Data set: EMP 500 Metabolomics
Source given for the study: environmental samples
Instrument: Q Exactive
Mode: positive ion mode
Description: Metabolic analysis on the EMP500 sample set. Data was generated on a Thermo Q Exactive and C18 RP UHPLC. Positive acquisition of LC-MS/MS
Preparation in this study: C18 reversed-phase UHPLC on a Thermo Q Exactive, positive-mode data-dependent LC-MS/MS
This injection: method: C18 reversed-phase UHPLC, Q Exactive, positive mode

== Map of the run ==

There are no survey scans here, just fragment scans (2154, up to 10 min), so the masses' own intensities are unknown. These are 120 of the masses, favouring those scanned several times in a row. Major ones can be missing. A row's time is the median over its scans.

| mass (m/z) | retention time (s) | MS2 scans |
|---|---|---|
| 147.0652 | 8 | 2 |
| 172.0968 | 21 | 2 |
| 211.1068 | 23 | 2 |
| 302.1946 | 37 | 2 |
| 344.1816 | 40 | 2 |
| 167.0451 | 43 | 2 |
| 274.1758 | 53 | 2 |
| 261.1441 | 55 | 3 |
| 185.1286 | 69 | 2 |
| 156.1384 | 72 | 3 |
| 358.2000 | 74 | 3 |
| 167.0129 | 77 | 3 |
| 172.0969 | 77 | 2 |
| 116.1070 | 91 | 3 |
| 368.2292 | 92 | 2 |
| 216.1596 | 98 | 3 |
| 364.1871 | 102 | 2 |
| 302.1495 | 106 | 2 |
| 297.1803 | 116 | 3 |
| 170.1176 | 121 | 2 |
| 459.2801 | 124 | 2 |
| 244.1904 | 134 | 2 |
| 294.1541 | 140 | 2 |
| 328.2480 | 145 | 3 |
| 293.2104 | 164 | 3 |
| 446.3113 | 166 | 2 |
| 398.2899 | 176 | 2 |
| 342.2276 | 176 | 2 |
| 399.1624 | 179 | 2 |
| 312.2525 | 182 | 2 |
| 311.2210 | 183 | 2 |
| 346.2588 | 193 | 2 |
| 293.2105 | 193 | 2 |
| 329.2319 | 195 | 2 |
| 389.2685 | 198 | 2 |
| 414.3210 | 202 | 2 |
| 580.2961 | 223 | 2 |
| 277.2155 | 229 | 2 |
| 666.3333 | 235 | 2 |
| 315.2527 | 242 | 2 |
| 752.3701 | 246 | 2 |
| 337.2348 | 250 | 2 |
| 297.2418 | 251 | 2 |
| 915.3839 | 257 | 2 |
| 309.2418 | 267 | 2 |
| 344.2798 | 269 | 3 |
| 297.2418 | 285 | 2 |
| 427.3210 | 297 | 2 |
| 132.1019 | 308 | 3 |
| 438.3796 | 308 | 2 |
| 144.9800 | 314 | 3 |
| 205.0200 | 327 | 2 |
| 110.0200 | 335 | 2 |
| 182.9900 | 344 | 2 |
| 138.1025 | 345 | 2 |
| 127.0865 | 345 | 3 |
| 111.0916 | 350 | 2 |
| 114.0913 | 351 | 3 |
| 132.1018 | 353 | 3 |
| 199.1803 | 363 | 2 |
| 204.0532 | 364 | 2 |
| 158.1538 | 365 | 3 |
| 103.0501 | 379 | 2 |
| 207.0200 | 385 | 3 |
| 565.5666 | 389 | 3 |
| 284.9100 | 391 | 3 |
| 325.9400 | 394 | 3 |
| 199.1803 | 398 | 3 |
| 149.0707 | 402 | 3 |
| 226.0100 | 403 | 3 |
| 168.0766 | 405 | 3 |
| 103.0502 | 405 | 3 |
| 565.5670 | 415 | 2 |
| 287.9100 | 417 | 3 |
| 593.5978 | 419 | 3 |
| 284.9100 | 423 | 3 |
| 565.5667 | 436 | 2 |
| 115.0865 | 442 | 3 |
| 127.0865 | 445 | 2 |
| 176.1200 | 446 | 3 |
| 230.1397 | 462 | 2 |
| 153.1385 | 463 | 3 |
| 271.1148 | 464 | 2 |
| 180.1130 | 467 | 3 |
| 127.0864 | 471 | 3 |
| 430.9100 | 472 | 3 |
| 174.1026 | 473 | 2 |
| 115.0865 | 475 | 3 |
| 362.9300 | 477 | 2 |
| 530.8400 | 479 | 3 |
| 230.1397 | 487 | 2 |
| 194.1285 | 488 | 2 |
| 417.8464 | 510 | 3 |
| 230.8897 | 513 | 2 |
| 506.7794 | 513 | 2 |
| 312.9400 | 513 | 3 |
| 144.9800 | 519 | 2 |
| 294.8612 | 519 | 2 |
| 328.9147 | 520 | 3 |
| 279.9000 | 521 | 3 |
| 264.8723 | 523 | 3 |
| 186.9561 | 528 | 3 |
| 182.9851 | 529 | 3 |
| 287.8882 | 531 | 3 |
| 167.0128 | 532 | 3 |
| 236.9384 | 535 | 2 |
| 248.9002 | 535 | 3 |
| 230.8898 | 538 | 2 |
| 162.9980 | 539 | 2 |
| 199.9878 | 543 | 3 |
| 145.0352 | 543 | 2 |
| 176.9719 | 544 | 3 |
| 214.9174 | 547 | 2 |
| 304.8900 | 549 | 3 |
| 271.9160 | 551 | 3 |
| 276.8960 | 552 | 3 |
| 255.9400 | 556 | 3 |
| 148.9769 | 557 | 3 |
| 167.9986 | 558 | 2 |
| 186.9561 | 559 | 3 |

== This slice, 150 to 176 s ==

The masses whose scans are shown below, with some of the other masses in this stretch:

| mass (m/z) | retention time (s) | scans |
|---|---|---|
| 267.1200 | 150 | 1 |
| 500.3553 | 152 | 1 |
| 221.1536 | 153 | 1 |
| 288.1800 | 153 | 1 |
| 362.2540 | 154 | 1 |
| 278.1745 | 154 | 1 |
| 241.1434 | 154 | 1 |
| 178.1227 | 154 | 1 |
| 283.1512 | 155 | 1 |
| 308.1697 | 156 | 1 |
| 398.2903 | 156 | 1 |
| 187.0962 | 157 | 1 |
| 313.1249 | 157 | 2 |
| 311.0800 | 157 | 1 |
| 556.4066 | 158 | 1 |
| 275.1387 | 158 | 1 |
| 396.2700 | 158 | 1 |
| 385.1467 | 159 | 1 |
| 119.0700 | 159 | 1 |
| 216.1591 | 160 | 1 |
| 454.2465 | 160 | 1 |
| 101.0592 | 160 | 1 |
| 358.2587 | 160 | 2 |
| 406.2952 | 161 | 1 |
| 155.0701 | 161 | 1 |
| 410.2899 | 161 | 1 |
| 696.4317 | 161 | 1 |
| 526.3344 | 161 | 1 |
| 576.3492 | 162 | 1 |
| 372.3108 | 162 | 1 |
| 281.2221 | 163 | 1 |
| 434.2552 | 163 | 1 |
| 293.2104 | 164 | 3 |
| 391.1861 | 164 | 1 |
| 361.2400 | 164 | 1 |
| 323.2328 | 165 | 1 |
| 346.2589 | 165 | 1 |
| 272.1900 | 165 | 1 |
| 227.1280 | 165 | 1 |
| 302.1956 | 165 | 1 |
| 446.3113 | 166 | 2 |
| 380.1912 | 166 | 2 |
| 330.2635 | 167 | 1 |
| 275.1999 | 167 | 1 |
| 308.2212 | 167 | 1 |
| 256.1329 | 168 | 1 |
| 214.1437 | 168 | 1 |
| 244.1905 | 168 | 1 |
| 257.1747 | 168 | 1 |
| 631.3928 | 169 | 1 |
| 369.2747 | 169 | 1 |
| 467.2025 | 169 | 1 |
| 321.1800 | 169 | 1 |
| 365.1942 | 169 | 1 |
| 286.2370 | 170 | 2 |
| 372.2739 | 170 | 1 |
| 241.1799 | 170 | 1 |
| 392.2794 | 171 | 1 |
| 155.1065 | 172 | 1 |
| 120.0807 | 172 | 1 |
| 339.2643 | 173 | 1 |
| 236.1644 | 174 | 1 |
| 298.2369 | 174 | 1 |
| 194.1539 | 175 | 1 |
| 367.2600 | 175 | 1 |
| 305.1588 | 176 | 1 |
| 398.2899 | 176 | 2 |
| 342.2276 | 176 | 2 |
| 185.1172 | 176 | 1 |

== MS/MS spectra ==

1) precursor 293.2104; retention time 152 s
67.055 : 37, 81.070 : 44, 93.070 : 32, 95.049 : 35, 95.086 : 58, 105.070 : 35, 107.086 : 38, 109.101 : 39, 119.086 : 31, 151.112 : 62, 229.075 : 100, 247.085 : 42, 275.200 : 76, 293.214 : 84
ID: Mass differences fit H2O to 275.200. Fragments with one fitting formula: 151.112 C10H15O+, 119.086 C9H11+, 109.101 C8H13+, 107.086 C8H11+, 105.070 C8H9+, 95.086 C7H11+, 95.049 C6H7O+, 93.070 C7H9+, 81.070 C6H9+, 67.055 C5H7+.

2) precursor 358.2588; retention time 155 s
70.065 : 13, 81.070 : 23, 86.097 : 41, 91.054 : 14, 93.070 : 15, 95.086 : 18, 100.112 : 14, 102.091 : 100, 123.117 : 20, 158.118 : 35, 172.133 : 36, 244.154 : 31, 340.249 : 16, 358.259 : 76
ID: Ion formula probably C19H36NO5+.
Fragment ions: 358.259: C19H36NO5+ (precursor) | 340.249: C19H34NO4+ loss of H2O | 244.154: C12H22NO4+ loss of C7H14O | 172.133: C9H18NO2+ loss of C10H18O3 | 158.118: C8H16NO2+ | 123.117: C9H15+ | 102.091: C5H12NO+ | 100.112: C6H14N+ | 95.086: C7H11+ | 93.070: C7H9+ | 91.054: C7H7+ | 86.097: C5H12N+ | 81.070: C6H9+ | 70.065: C4H8N+

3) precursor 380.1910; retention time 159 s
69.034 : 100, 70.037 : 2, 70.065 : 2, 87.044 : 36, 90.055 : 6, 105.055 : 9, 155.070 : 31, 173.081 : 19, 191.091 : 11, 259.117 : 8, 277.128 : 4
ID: The ion is C16H30NO9+.
Fragment ions: 259.117: C12H19O6+ loss of C4H11NO3 | 191.091: C8H15O5+ loss of C8H15NO4 | 173.081: C8H13O4+ | 155.070: C8H11O3+ | 105.055: C4H9O3+ | 87.044: C4H7O2+ | 69.034: C4H5O+

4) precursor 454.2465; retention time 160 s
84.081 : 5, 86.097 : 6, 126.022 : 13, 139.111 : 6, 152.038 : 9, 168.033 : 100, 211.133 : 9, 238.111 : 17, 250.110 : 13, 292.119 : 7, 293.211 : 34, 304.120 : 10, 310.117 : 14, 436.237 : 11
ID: Mass differences fit H2O to 436.237. Fragments with one fitting formula: 86.097 C5H12N+, 84.081 C5H10N+.

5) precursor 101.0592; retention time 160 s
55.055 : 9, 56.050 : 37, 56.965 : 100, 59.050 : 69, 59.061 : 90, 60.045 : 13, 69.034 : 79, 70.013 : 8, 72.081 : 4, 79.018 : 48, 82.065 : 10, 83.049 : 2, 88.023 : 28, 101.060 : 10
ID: The ion is C5H9O2+. This scan alone may not settle the call.

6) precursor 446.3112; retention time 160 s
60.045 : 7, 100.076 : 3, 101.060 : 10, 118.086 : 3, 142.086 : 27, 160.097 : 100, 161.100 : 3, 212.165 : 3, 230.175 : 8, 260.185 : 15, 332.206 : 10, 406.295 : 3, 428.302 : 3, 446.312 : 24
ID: Ion formula probably C23H44NO7+.
Fragment ions: 446.312: C23H44NO7+ (precursor) | 332.206: C16H30NO6+ loss of C7H14O | 260.185: C13H26NO4+ loss of C10H18O3 | 230.175: C12H24NO3+ | 160.097: C7H14NO3+ | 142.086: C7H12NO2+ | 101.060: C5H9O2+ | 60.045: C2H6NO+
Candidates for C23H43NO7 [M+H]+, with the chance of each: 0.18 CCC1CCC(C)C(OC2C(C)CC(C)C(OC3OCC(C)(O)C(NC)C3O)C2O)O1 | 0.82 not listed

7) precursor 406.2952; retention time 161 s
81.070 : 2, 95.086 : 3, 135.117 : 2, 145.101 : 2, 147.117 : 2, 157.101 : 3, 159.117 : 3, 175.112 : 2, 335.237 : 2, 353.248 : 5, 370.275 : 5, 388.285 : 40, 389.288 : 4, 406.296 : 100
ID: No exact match. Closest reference: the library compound, COC(=O)CCC(C)C1CCC2C3CC(=O)C4CC(O)CCC4(C)C3CCC12C ([M+H]+ 405.2999), shifted by +0.9952 (+N -CH). (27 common, 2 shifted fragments) Formula C24H39NO4, [M+H]+. The formula is firmer than the structure.
Fragment ions: 406.296: C24H40NO4+ (precursor) | 388.285: C24H38NO3+ loss of H2O | 370.275: C24H36NO2+ loss of 2 H2O | 175.112: C12H15O+ | 159.117: C12H15+ | 157.101: C12H13+ | 147.117: C11H15+ | 145.101: C11H13+ | 135.117: C10H15+ | 95.086: C7H11+ | 81.070: C6H9+

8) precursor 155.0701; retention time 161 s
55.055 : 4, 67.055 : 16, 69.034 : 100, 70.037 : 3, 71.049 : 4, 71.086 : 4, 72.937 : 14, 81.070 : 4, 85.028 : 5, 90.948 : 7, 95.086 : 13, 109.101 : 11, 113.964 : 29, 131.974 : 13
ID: The ion is C8H11O3+. This ion alone may not settle the call.
Fragment ions: 85.028: C4H5O2+ loss of C4H6O | 71.086: C5H11+ loss of C3O3 | 69.034: C4H5O+ loss of C4H6O2 | 67.055: C5H7+ loss of C3H4O3 | 55.055: C4H7+ loss of C4H4O3

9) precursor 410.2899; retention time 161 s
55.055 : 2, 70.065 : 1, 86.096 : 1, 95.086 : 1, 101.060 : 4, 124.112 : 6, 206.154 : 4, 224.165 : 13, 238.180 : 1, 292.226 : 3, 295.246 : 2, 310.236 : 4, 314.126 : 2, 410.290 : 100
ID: Likely formula C23H39NO5 ([M+H]+, ion C23H40NO5+).
Fragment ions: 410.290: C23H40NO5+ (precursor) | 310.236: C18H32NO3+ loss of C5H8O2 | 292.226: C18H30NO2+ loss of C5H10O3 | 238.180: C14H24NO2+ loss of C9H16O3 | 224.165: C13H22NO2+ loss of C10H18O3 | 206.154: C13H20NO+ | 124.112: C8H14N+ | 101.060: C5H9O2+ | 95.086: C7H11+ | 86.096: C5H12N+ | 70.065: C4H8N+ | 55.055: C4H7+

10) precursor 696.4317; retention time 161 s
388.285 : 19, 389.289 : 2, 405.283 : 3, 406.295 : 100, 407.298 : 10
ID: Formula candidates: C37H62NO11+ 0.67. The first would be C37H58O11 as [M+NH4]+. Assuming C37H62NO11+: fragments: 406.295 C24H40NO4+, 388.285 C24H38NO3+.

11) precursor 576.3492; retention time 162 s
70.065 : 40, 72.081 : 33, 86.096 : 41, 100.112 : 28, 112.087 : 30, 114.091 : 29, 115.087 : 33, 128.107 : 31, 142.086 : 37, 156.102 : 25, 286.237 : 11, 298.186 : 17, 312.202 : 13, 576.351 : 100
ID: Likely formula C28H45N7O6 ([M+H]+, ion C28H46N7O6+). This scan alone may not settle the call.
Fragment ions: 576.351: C28H46N7O6+ (precursor) | 312.202: C14H26N5O3+ | 298.186: C13H24N5O3+ | 286.237: C16H32NO3+ | 156.102: C8H14NO2+ | 142.086: C7H12NO2+ | 128.107: C7H14NO+ | 115.087: C5H11N2O+ | 114.091: C6H12NO+ | 112.087: C5H10N3+ | 100.112: C6H14N+ | 86.096: C5H12N+ | 72.081: C4H10N+ | 70.065: C4H8N+

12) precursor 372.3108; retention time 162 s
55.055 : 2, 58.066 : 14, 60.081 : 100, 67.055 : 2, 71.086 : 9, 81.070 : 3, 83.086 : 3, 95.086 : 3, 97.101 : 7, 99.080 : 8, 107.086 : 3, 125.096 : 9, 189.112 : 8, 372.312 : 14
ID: The ion is C21H42NO4+.
Fragment ions: 372.312: C21H42NO4+ (precursor) | 189.112: C9H17O4+ loss of C12H25N | 125.096: C8H13O+ | 99.080: C6H11O+ | 97.101: C7H13+ | 71.086: C5H11+ | 60.081: C3H10N+ | 58.066: C3H8N+

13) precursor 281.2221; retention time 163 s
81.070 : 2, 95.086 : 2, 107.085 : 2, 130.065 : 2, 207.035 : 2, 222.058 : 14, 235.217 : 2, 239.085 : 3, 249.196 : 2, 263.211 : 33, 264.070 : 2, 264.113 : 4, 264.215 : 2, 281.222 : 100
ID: The ion is C16H29N2O2+.
Fragment ions: 281.222: C16H29N2O2+ (precursor) | 263.211: C16H27N2O+ loss of H2O | 249.196: C15H25N2O+ loss of CH4O | 235.217: C15H27N2+ loss of CH2O2 | 130.065: C9H8N+ | 107.085: C8H11+ loss of C8H18N2O2 | 95.086: C7H11+ loss of C9H18N2O2 | 81.070: C6H9+

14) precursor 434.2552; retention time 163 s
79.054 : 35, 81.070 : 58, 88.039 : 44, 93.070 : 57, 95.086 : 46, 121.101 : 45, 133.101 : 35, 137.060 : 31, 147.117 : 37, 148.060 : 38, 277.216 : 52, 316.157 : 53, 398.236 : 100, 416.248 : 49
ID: Likely formula C21H39NO6S ([M+H]+, ion C21H40NO6S+).
Fragment ions: 416.248: C21H38NO5S+ loss of H2O | 398.236: C21H36NO4S+ loss of 2 H2O | 316.157: C15H26NO4S+ loss of C6H14O2 | 277.216: C18H29O2+ | 148.060: C5H10NO4+ | 147.117: C11H15+ | 137.060: C8H9O2+ | 133.101: C10H13+ | 121.101: C9H13+ | 95.086: C7H11+ | 93.070: C7H9+ | 88.039: C3H6NO2+ | 81.070: C6H9+ | 79.054: C6H7+

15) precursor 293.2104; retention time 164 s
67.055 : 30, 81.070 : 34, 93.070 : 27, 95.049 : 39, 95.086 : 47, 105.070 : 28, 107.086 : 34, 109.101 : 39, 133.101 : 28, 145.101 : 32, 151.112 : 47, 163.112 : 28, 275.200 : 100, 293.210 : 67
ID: The ion is C18H29O3+.
Fragment ions: 293.210: C18H29O3+ (precursor) | 275.200: C18H27O2+ loss of H2O | 163.112: C11H15O+ loss of C7H14O2 | 151.112: C10H15O+ loss of C8H14O2 | 145.101: C11H13+ loss of C7H16O3 | 133.101: C10H13+ loss of C8H16O3 | 109.101: C8H13+ loss of C10H16O3 | 107.086: C8H11+ loss of C10H18O3 | 105.070: C8H9+ loss of C10H20O3 | 95.086: C7H11+ loss of C11H18O3 | 95.049: C6H7O+ loss of C12H22O2 | 93.070: C7H9+ | 81.070: C6H9+ | 67.055: C5H7+

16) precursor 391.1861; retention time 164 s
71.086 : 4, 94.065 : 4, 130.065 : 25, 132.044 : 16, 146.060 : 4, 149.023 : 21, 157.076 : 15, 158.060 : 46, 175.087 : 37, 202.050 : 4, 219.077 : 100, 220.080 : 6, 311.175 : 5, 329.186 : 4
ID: Ion formula probably C20H27N2O6+. This scan alone may not settle the call.
Fragment ions: 329.186: C19H25N2O3+ loss of CH2O3 | 311.175: C19H23N2O2+ loss of CH4O4 | 219.077: C11H11N2O3+ loss of C9H16O3 | 202.050: C11H8NO3+ loss of C9H19NO3 | 175.087: C10H11N2O+ | 158.060: C10H8NO+ | 157.076: C10H9N2+ | 149.023: C8H5O3+ | 146.060: C9H8NO+ | 132.044: C8H6NO+ | 130.065: C9H8N+

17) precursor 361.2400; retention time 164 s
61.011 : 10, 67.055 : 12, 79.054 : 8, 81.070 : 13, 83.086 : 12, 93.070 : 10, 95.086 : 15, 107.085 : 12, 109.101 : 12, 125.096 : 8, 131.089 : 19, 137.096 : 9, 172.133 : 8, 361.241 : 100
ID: Fragments with one fitting formula: 109.101 C8H13+, 107.085 C8H11+, 95.086 C7H11+, 93.070 C7H9+, 83.086 C6H11+, 81.070 C6H9+, 79.054 C6H7+, 67.055 C5H7+.

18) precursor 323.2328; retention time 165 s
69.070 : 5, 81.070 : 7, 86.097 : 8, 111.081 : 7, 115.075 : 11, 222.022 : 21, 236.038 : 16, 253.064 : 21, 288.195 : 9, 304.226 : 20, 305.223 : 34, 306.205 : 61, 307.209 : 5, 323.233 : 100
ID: The ion is C18H31N2O3+.
Fragment ions: 323.233: C18H31N2O3+ (precursor) | 306.205: C18H28NO3+ loss of NH3 | 305.223: C18H29N2O2+ loss of H2O | 288.195: C18H26NO2+ loss of H2O + NH3 | 115.075: C6H11O2+ | 111.081: C7H11O+ | 86.097: C5H12N+ | 81.070: C6H9+ | 69.070: C5H9+

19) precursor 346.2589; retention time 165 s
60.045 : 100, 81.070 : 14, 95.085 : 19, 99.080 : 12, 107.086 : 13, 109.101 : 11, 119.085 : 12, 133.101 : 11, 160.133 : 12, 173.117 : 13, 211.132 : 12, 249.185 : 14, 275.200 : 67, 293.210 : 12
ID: The ion is C18H36NO5+.
Fragment ions: 293.210: C18H29O3+ loss of 2 H2O + NH3 | 275.200: C18H27O2+ | 249.185: C16H25O2+ | 173.117: C9H17O3+ loss of C9H19NO2 | 160.133: C8H18NO2+ loss of C10H18O3 | 133.101: C10H13+ | 119.085: C9H11+ | 109.101: C8H13+ | 107.086: C8H11+ | 99.080: C6H11O+ | 95.085: C7H11+ | 81.070: C6H9+

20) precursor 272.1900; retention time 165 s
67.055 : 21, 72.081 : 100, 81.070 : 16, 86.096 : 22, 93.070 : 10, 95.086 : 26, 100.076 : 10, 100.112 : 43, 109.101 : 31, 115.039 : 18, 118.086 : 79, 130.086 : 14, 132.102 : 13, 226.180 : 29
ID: Fragments with one fitting formula: 109.101 C8H13+, 100.112 C6H14N+, 95.086 C7H11+, 93.070 C7H9+, 86.096 C5H12N+, 81.070 C6H9+, 72.081 C4H10N+, 67.055 C5H7+. Often a marker: 86.096 (leucine or isoleucine immonium); isomers are possible.

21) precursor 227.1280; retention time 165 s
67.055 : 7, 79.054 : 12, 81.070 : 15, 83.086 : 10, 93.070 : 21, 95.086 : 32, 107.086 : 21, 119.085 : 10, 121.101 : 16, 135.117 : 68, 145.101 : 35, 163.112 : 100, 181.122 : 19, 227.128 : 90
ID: Likely formula C12H18O4 ([M+H]+, ion C12H19O4+).
Fragment ions: 227.128: C12H19O4+ (precursor) | 181.122: C11H17O2+ loss of CH2O2 | 163.112: C11H15O+ loss of CH2O2 + H2O | 145.101: C11H13+ | 135.117: C10H15+ loss of C2H4O4 | 121.101: C9H13+ loss of C3H6O4 | 119.085: C9H11+ loss of C3H8O4 | 107.086: C8H11+ loss of C4H8O4 | 95.086: C7H11+ loss of C5H8O4 | 93.070: C7H9+ loss of C5H10O4 | 83.086: C6H11+ loss of C6H8O4 | 81.070: C6H9+ loss of C6H10O4 | 79.054: C6H7+ loss of C6H12O4 | 67.055: C5H7+ loss of C7H12O4

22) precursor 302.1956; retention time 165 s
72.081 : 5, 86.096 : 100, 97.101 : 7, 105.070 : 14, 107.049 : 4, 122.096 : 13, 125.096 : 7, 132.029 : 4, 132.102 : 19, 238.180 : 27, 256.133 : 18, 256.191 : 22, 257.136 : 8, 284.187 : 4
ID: Likely formula C15H27NO5 ([M+H]+, ion C15H28NO5+). Likely class: Carboxylic acids and derivatives.
Fragment ions: 284.187: C15H26NO4+ loss of H2O | 256.191: C14H26NO3+ loss of CH2O2 | 238.180: C14H24NO2+ loss of CH2O2 + H2O | 132.102: C6H14NO2+ loss of C9H14O3 | 125.096: C8H13O+ loss of C7H15NO4 | 122.096: C8H12N+ loss of C7H16O5 | 107.049: C7H7O+ | 105.070: C8H9+ | 97.101: C7H13+ | 86.096: C5H12N+ | 72.081: C4H10N+
Candidates for C15H27NO5 [M+H]+, with the chance of each: 0.15 9-[[(1S)-1-carboxy-3-methylbutyl]amino]-9-oxononanoic acid, CC(C)CC(NC(=O)CCCCCCCC(=O)O)C(=O)O (in silico) | 0.06 CCC(C)C(NC(=O)CCCCCCCC(=O)O)C(=O)O (in silico) | 0.79 not listed

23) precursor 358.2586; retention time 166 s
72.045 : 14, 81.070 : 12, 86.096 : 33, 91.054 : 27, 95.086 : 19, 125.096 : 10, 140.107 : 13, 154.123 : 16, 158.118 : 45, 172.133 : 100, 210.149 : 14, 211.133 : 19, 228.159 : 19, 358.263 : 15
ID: Ion formula probably C19H36NO5+.
Fragment ions: 358.263: C19H36NO5+ (precursor) | 228.159: C12H22NO3+ loss of C7H14O2 | 211.133: C12H19O3+ loss of C7H17NO2 | 210.149: C12H20NO2+ loss of C7H16O3 | 172.133: C9H18NO2+ loss of C10H18O3 | 158.118: C8H16NO2+ | 154.123: C9H16NO+ | 140.107: C8H14NO+ | 125.096: C8H13O+ | 95.086: C7H11+ | 91.054: C7H7+ | 86.096: C5H12N+ | 81.070: C6H9+ | 72.045: C3H6NO+

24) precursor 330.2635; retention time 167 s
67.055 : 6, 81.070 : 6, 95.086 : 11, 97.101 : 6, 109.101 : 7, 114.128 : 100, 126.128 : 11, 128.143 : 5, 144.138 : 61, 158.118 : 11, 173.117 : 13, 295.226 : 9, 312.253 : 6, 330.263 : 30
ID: The ion is C18H36NO4+.
Fragment ions: 330.263: C18H36NO4+ (precursor) | 312.253: C18H34NO3+ loss of H2O | 295.226: C18H31O3+ loss of H2O + NH3 | 173.117: C9H17O3+ loss of C9H19NO | 158.118: C8H16NO2+ loss of C10H20O2 | 144.138: C8H18NO+ loss of C10H18O3 | 128.143: C8H18N+ | 126.128: C8H16N+ | 114.128: C7H16N+ | 109.101: C8H13+ | 97.101: C7H13+ | 95.086: C7H11+ | 81.070: C6H9+ | 67.055: C5H7+

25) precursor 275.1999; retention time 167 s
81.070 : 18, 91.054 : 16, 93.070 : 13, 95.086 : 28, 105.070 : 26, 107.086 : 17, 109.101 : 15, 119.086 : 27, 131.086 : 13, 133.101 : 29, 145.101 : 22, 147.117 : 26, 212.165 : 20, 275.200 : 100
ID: Fragments with one fitting formula: 147.117 C11H15+, 145.101 C11H13+, 133.101 C10H13+, 131.086 C10H11+, 119.086 C9H11+, 109.101 C8H13+, 107.086 C8H11+, 105.070 C8H9+, 95.086 C7H11+, 93.070 C7H9+, 91.054 C7H7+, 81.070 C6H9+. Often a marker: 91.054 (benzyl or tropylium); isomers are possible.

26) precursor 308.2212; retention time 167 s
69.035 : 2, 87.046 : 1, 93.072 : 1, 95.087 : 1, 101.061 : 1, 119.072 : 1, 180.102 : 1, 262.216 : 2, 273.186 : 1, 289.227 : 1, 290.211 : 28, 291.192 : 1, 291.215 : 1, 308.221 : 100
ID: The ion is C18H30NO3+. This scan alone may not settle the call.
Fragment ions: 308.221: C18H30NO3+ (precursor) | 290.211: C18H28NO2+ loss of H2O | 262.216: C17H28NO+ loss of CH2O2

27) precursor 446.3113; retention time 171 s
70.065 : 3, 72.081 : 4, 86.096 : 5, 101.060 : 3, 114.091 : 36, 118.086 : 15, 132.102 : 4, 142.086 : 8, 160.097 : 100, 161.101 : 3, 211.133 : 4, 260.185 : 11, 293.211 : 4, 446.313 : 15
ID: Ion formula probably C23H44NO7+. This scan alone may not settle the call.
Fragment ions: 446.313: C23H44NO7+ (precursor) | 260.185: C13H26NO4+ loss of C10H18O3 | 211.133: C12H19O3+ | 160.097: C7H14NO3+

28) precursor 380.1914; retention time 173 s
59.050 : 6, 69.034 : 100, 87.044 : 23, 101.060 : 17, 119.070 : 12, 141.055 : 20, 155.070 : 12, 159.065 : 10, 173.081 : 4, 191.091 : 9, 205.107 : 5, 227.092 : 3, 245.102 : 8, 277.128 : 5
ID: Likely formula C16H26O9 ([M+NH4]+, ion C16H30NO9+).
Fragment ions: 277.128: C12H21O7+ loss of C4H9NO2 | 245.102: C11H17O6+ loss of C5H13NO3 | 205.107: C9H17O5+ loss of C7H13NO4 | 191.091: C8H15O5+ loss of C8H15NO4 | 173.081: C8H13O4+ | 159.065: C7H11O4+ | 155.070: C8H11O3+ | 141.055: C7H9O3+ | 119.070: C5H11O3+ | 101.060: C5H9O2+ | 87.044: C4H7O2+ | 69.034: C4H5O+ | 59.050: C3H7O+
Candidates for C16H26O9 [M+NH4]+, with the chance of each: 0.42 CC(O)CC(=O)OC(C)CC(=O)OC(C)CC(=O)OC(C)CC(=O)O | 0.58 not listed

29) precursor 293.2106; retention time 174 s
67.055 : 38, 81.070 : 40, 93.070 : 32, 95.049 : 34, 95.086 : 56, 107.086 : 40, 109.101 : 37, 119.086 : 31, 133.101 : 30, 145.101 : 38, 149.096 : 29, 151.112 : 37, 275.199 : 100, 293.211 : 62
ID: The ion is C18H29O3+. Likely class: Fatty Acyls.
Fragment ions: 293.211: C18H29O3+ (precursor) | 151.112: C10H15O+ loss of C8H14O2 | 149.096: C10H13O+ loss of C8H16O2 | 145.101: C11H13+ loss of C7H16O3 | 133.101: C10H13+ loss of C8H16O3 | 119.086: C9H11+ loss of C9H18O3 | 109.101: C8H13+ loss of C10H16O3 | 107.086: C8H11+ loss of C10H18O3 | 95.086: C7H11+ loss of C11H18O3 | 95.049: C6H7O+ loss of C12H22O2 | 93.070: C7H9+ | 81.070: C6H9+ | 67.055: C5H7+

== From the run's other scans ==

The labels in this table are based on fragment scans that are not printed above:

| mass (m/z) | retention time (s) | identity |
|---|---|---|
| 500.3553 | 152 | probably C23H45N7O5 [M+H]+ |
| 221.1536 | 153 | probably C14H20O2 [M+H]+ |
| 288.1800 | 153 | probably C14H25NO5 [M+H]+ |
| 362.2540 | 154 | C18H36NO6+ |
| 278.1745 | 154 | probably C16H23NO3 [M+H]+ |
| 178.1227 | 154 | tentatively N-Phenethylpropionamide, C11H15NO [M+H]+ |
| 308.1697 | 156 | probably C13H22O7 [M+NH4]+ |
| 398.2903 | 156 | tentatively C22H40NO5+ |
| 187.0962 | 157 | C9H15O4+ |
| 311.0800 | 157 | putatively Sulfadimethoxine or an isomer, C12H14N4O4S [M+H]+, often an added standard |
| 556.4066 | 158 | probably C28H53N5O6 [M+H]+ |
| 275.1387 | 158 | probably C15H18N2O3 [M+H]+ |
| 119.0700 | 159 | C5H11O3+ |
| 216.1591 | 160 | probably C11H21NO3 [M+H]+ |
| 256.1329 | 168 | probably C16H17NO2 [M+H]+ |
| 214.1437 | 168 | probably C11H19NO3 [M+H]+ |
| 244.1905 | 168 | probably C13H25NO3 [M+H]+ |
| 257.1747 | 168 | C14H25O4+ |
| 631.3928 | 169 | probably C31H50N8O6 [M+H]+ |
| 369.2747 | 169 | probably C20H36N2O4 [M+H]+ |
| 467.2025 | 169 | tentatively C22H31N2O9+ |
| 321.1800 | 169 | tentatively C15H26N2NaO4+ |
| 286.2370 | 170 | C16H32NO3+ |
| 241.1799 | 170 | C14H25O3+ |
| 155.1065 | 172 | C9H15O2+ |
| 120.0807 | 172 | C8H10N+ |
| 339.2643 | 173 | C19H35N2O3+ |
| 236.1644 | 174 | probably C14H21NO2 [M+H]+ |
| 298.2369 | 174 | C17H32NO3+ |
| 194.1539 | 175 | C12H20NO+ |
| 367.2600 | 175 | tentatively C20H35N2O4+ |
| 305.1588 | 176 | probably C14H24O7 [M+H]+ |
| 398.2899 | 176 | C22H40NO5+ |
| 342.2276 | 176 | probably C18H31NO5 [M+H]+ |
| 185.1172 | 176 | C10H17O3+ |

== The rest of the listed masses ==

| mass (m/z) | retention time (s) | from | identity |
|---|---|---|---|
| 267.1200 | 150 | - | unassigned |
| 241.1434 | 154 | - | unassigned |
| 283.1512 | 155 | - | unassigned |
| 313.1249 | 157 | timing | probably [M+Na]+ of the molecule that gives 308.1697 (C13H22O7) |
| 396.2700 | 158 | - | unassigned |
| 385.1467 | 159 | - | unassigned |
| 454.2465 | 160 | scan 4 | unassigned |
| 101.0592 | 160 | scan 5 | probably C5H9O2+ |
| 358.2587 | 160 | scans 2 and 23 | tentatively C19H36NO5+ |
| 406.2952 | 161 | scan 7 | probably C24H39NO4 [M+H]+ |
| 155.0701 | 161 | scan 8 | probably C8H11O3+ |
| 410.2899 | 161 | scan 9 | probably C23H39NO5 [M+H]+ |
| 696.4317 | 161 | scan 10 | unassigned |
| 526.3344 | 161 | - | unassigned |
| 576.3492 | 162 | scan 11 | probably C28H45N7O6 [M+H]+ |
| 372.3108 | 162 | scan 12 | C21H42NO4+ |
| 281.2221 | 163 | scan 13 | C16H29N2O2+ |
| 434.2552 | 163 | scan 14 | probably C21H39NO6S [M+H]+ |
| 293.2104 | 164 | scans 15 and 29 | C18H29O3+ |
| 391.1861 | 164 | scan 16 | tentatively C20H27N2O6+ |
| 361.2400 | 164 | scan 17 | unassigned |
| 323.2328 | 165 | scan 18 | C18H31N2O3+ |
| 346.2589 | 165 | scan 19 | C18H36NO5+ |
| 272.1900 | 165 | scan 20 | unassigned |
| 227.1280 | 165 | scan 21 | probably C12H18O4 [M+H]+ |
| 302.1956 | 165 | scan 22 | probably C15H27NO5 [M+H]+ |
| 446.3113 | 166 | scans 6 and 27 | tentatively C23H44NO7+ |
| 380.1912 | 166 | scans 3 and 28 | probably C16H26O9 [M+NH4]+ |
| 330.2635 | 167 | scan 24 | C18H36NO4+ |
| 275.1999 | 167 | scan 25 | unassigned |
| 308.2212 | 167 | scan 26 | probably C18H30NO3+ |
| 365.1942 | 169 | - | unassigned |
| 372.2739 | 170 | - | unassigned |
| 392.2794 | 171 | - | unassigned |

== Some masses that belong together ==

- At 156 s, 2 masses probably come from one molecule, C13H22O7: 308.1697 [M+NH4]+ and 313.1249 [M+Na]+.